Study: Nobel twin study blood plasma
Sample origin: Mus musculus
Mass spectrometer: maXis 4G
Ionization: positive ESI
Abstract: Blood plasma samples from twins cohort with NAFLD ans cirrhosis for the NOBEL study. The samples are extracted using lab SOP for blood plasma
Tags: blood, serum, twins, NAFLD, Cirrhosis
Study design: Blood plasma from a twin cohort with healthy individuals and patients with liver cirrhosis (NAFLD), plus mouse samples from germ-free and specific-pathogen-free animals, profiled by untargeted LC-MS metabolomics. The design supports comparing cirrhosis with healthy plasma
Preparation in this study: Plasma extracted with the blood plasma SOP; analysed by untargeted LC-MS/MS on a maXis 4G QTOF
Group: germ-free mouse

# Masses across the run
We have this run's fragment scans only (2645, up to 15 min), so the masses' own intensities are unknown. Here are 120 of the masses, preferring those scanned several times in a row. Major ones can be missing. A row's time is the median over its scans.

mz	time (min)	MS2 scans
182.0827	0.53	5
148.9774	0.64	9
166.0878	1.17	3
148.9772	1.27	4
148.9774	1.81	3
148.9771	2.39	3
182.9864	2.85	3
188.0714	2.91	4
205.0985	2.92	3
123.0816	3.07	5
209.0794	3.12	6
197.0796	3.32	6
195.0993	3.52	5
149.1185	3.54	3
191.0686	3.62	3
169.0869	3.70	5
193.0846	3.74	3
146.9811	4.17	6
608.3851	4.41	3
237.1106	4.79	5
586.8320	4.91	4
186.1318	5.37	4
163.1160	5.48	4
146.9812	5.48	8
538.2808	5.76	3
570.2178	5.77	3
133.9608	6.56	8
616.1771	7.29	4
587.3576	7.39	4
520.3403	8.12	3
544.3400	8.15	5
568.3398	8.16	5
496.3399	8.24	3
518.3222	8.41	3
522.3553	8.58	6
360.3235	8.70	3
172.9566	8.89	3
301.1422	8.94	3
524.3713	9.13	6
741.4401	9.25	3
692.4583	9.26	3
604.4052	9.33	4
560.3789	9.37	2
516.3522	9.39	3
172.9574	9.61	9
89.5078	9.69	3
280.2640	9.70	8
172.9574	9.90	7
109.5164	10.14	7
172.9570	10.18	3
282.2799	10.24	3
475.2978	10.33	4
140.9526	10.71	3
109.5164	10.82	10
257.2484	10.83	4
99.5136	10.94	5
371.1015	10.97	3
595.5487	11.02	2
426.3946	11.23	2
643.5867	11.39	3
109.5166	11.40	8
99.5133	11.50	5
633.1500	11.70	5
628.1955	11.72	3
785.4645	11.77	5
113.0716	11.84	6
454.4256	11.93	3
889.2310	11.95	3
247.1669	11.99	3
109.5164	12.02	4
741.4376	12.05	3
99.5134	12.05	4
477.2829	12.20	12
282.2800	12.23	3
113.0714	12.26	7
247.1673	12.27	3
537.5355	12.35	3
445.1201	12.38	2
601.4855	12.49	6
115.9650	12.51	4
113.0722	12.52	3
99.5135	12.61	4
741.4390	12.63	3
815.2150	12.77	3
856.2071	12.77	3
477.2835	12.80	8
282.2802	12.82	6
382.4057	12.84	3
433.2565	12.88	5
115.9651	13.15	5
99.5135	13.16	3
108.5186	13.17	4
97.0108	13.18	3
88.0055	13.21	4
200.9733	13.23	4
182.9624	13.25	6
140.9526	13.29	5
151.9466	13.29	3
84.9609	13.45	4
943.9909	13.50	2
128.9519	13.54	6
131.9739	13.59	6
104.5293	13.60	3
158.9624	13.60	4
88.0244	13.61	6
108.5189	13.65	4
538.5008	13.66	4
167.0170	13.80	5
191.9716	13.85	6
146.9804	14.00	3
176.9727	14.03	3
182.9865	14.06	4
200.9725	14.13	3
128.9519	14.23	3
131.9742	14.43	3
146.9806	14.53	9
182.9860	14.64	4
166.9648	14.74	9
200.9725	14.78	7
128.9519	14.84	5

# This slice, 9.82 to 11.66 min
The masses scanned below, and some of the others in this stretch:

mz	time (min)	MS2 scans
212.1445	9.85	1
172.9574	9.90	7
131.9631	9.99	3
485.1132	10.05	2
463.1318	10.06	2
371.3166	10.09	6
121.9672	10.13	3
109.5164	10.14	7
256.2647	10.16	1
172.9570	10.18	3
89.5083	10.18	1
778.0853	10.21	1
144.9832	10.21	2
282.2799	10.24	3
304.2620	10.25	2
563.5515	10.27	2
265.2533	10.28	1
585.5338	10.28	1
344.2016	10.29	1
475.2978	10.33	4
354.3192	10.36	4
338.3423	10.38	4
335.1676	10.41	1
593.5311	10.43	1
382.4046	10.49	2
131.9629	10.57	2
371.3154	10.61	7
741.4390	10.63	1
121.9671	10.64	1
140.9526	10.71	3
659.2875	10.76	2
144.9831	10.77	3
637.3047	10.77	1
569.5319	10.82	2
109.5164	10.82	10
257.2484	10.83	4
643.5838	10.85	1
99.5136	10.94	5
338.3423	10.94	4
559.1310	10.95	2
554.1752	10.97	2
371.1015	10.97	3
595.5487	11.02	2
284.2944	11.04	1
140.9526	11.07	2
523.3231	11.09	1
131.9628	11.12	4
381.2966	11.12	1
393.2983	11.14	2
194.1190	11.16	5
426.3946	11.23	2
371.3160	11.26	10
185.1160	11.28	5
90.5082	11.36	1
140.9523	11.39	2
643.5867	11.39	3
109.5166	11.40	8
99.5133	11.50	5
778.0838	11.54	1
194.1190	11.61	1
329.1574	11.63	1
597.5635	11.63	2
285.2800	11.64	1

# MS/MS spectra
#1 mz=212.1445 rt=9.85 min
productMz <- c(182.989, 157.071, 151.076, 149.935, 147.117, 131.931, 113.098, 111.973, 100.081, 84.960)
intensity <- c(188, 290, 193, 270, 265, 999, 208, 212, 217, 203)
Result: No confident formula. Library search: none.

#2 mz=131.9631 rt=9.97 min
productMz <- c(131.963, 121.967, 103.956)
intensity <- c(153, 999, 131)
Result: Reads as inorganic or metal-containing ion. Confidence 0.80.

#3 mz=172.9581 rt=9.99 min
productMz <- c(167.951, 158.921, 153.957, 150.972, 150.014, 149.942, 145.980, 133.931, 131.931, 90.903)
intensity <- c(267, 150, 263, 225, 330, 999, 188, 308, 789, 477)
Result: Reads as inorganic or metal-containing ion. Confidence 0.65.

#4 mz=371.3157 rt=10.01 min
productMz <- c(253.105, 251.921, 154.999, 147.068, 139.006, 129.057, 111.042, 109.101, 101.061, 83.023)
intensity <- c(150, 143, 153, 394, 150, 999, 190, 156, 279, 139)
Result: Tentative composition C22H43O4+. Some main peaks are unassigned, so the spectrum may be mixed.

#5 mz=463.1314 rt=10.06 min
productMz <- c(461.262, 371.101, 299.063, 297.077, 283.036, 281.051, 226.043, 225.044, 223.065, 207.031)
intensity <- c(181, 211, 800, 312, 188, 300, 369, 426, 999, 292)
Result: No confident formula. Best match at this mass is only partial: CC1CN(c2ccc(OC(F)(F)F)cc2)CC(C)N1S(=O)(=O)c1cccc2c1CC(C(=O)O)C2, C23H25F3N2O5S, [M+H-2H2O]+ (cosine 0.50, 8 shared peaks).

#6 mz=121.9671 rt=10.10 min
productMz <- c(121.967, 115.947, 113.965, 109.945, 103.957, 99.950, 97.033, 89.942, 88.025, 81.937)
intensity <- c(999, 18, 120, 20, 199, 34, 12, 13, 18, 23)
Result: Reads as inorganic or metal-containing ion. A better scan would help confirm this. Confidence 0.78.

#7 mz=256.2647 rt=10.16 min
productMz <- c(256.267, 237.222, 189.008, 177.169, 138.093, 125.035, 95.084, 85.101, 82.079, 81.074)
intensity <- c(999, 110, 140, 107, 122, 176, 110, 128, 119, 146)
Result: Tentative composition C16H34NO+. A better scan would help confirm this.

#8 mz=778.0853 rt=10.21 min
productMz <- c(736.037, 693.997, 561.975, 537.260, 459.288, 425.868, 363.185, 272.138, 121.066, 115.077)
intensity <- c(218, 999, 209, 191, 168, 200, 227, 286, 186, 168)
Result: No confident formula. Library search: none.

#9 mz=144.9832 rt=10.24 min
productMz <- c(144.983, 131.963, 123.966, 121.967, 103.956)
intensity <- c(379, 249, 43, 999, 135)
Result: Tentative composition C5H2N2NaS+. The call may need more than this one scan. Some main peaks are unassigned, so the spectrum may be mixed.

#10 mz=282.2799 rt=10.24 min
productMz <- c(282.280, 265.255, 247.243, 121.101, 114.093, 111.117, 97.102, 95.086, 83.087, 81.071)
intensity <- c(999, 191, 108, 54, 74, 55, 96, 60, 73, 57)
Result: The ion is C18H36NO+. Confidence 1.00. Class: Fatty Acyls.
Annotated peaks: 81.071 C6H9+ | 83.087 C6H11+ | 95.086 C7H11+ | 97.102 C7H13+ | 111.117 C8H15+ | 114.093 C6H12NO+ | 247.243 C18H31+ (loss of H2O + NH3) | 265.255 C18H33O+ (loss of NH3) | 282.280 precursor

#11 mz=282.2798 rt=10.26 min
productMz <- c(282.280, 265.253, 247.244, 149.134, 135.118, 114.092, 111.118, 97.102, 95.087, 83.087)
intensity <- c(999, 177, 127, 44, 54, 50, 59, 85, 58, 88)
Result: The ion is C18H36NO+. Confidence 0.99. Class: Fatty Acyls.
Annotated peaks: 83.087 C6H11+ | 95.087 C7H11+ | 97.102 C7H13+ | 111.118 C8H15+ | 114.092 C6H12NO+ | 135.118 C10H15+ | 149.134 C11H17+ | 247.244 C18H31+ (loss of H2O + NH3) | 282.280 precursor

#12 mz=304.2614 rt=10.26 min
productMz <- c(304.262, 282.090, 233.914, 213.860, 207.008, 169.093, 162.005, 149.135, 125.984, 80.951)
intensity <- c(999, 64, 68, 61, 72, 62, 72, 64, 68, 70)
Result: The ion is C18H35NNaO+. Another ion of the same compound would help confirm this.

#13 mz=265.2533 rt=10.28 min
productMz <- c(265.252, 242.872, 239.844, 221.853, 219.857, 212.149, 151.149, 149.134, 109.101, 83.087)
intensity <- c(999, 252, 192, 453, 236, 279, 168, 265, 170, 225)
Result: No confident formula. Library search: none.

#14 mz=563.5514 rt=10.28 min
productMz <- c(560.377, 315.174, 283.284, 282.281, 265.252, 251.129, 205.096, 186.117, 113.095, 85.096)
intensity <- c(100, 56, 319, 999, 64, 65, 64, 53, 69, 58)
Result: Tentative composition C36H71N2O2+. Confidence 0.74.
Annotated peaks: 282.281 C18H36NO+

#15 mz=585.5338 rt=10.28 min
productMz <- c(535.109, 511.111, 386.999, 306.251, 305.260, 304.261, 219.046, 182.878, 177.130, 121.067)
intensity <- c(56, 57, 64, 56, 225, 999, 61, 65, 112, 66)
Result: Tentative composition C36H70N2NaO2+. Another ion of the same compound would help confirm this.

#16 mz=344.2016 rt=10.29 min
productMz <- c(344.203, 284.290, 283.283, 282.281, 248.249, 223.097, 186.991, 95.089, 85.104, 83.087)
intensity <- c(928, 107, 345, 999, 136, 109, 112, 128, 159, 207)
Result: No confident formula. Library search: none.

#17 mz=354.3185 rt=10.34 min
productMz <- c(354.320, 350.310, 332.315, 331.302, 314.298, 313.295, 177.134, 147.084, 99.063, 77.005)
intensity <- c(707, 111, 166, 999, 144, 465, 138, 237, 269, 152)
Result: No confident formula. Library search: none.

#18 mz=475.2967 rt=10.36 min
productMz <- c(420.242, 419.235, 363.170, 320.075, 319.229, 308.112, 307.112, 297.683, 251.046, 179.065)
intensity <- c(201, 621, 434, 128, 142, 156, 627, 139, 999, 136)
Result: Tentative composition C28H44O4P+.

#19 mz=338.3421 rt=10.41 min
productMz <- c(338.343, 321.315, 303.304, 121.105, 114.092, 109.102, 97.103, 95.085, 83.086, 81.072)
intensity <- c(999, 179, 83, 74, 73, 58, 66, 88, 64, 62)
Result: The ion is C22H44NO+.

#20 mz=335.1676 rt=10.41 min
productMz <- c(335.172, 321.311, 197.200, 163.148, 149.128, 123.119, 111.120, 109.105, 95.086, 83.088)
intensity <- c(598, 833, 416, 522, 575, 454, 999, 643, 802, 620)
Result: No confident formula. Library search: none.

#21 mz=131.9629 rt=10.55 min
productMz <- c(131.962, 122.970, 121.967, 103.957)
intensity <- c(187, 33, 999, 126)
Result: Reads as inorganic or metal-containing ion. Confidence 0.80.

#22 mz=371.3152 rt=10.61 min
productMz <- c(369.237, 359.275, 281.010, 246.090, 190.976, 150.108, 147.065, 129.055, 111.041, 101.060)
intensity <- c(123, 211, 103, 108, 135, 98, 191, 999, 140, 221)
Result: The ion is C22H43O4+. Confidence 0.94.
Annotated peaks: 101.060 C5H9O2+ | 129.055 C6H9O3+

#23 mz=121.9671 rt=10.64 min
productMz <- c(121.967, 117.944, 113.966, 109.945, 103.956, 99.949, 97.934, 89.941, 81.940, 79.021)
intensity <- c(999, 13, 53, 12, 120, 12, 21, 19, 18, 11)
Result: Reads as inorganic or metal-containing ion. Confidence 0.80.

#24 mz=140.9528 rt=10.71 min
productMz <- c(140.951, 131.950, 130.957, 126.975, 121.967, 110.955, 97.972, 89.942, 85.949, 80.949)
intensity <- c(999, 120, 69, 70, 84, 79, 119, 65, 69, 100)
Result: Reads as inorganic or metal-containing ion. Confidence 0.65.

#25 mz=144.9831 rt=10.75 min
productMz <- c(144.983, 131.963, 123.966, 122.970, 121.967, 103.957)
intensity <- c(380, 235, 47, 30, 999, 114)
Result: Reads as inorganic or metal-containing ion. A better scan would help confirm this. Confidence 0.69.

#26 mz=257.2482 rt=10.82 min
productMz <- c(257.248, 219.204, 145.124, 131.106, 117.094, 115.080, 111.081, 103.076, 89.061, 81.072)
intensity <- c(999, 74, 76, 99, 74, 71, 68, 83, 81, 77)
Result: No confident formula. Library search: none.

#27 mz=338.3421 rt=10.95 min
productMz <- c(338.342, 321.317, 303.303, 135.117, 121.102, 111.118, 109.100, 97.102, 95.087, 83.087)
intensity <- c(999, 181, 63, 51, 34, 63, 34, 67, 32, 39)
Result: No confident formula. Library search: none.

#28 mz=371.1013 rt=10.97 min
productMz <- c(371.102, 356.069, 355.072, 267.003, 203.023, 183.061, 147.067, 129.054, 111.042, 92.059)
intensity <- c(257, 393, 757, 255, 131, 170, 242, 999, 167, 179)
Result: Reads as siloxane background ion. A better scan would help confirm this. Confidence 0.93.

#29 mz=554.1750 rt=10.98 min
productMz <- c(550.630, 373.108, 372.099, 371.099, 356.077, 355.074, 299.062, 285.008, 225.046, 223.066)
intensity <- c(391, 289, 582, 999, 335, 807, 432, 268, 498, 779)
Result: Reads as siloxane background ion. A better scan would help confirm this. Confidence 0.93.

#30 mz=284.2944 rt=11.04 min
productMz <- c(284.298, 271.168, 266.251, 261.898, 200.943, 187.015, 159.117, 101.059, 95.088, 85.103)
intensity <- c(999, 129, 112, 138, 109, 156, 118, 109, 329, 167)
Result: Tentative composition C18H38NO+. Some main peaks are unassigned, so the spectrum may be mixed.

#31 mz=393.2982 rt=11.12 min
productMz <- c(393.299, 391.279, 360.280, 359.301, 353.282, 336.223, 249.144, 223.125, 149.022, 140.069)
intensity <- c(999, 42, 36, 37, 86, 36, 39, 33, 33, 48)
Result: Tentative composition C22H42NaO4+. Another ion of the same compound would help confirm this.

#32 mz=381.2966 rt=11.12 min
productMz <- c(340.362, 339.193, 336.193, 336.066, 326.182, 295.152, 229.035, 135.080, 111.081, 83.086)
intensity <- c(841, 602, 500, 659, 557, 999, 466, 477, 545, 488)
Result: No confident formula. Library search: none.

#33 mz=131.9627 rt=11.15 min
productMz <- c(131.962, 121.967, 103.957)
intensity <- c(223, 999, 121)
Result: Reads as inorganic or metal-containing ion. Confidence 0.80.

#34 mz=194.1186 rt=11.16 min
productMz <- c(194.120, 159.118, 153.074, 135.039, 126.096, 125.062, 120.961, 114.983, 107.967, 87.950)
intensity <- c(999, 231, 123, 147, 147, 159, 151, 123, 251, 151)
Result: Tentative composition C11H16NO2+. A better scan would help confirm this. Some main peaks are unassigned, so the spectrum may be mixed.

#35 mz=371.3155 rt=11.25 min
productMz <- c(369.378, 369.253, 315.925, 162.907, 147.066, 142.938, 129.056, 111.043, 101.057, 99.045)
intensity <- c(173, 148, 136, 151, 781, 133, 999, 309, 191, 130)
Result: The ion is C22H43O4+.

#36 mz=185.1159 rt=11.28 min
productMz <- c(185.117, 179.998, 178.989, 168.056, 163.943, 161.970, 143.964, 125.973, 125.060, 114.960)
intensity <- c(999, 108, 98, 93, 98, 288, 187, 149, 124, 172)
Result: No confident formula. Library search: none.

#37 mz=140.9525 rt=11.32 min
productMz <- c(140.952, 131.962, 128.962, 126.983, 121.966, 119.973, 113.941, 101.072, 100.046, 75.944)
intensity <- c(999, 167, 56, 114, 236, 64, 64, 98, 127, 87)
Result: Reads as inorganic or metal-containing ion. Confidence 0.65.

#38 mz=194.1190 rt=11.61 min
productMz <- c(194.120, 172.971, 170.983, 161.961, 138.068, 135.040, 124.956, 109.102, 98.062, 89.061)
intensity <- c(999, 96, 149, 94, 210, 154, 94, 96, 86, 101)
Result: No confident formula. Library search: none.

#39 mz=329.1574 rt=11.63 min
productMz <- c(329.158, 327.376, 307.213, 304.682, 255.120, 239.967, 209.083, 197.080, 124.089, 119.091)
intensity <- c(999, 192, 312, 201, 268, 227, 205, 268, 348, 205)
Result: No confident formula. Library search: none.

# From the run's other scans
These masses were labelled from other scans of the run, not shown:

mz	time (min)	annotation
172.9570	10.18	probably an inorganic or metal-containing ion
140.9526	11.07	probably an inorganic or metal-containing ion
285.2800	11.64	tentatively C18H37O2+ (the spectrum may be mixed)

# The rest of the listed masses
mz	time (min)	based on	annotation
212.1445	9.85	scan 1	unlabelled
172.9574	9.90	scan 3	probably an inorganic or metal-containing ion
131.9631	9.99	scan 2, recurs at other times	probably an inorganic or metal-containing ion (perhaps background, or a peak's tail)
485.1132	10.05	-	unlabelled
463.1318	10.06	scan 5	unlabelled
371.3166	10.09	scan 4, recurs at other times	tentatively C22H43O4+ (the spectrum may be mixed) (perhaps background, or a peak's tail)
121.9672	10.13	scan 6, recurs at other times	probably an inorganic or metal-containing ion (perhaps background, or a peak's tail)
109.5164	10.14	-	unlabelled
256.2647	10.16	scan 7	tentatively C16H34NO+
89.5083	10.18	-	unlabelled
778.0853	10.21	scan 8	unlabelled
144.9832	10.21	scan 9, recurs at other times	tentatively C5H2N2NaS+ (the spectrum may be mixed) (perhaps background, or a peak's tail)
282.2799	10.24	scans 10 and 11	C18H36NO+
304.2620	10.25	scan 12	probably C18H35NNaO+
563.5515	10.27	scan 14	tentatively C36H71N2O2+
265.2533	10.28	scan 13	unlabelled
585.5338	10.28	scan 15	tentatively C36H70N2NaO2+
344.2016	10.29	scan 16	unlabelled
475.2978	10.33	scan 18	tentatively C28H44O4P+
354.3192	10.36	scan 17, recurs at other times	unlabelled (perhaps background, or a peak's tail)
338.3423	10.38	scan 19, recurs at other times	probably C22H44NO+ (perhaps background, or a peak's tail)
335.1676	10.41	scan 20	unlabelled
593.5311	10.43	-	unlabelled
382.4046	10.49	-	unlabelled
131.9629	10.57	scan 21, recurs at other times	probably an inorganic or metal-containing ion (perhaps background, or a peak's tail)
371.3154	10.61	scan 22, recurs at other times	C22H43O4+ (perhaps background, or a peak's tail)
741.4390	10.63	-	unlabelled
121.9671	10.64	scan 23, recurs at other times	probably an inorganic or metal-containing ion (perhaps background, or a peak's tail)
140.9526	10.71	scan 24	probably an inorganic or metal-containing ion
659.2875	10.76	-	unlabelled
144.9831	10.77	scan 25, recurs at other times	probably an inorganic or metal-containing ion (perhaps background, or a peak's tail)
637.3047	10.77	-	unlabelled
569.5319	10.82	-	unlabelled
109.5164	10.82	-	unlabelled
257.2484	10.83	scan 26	unlabelled
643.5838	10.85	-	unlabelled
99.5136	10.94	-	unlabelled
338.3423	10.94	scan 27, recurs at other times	unlabelled (perhaps background, or a peak's tail)
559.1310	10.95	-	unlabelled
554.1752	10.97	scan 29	probably a siloxane background ion
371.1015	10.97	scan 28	probably a siloxane background ion
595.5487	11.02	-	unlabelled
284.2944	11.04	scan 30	tentatively C18H38NO+ (the spectrum may be mixed)
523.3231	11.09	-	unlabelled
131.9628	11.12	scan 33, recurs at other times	probably an inorganic or metal-containing ion (perhaps background, or a peak's tail)
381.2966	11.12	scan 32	unlabelled
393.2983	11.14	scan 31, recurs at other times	tentatively C22H42NaO4+ (perhaps background, or a peak's tail)
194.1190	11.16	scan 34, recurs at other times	tentatively C11H16NO2+ (the spectrum may be mixed) (perhaps background, or a peak's tail)
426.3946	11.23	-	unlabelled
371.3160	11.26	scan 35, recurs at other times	probably C22H43O4+ (perhaps background, or a peak's tail)
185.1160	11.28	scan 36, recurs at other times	unlabelled (perhaps background, or a peak's tail)
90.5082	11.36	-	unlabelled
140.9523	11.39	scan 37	probably an inorganic or metal-containing ion
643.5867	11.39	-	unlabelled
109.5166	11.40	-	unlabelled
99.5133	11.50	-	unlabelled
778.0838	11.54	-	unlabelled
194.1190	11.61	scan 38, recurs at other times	unlabelled (perhaps background, or a peak's tail)
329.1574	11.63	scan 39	unlabelled
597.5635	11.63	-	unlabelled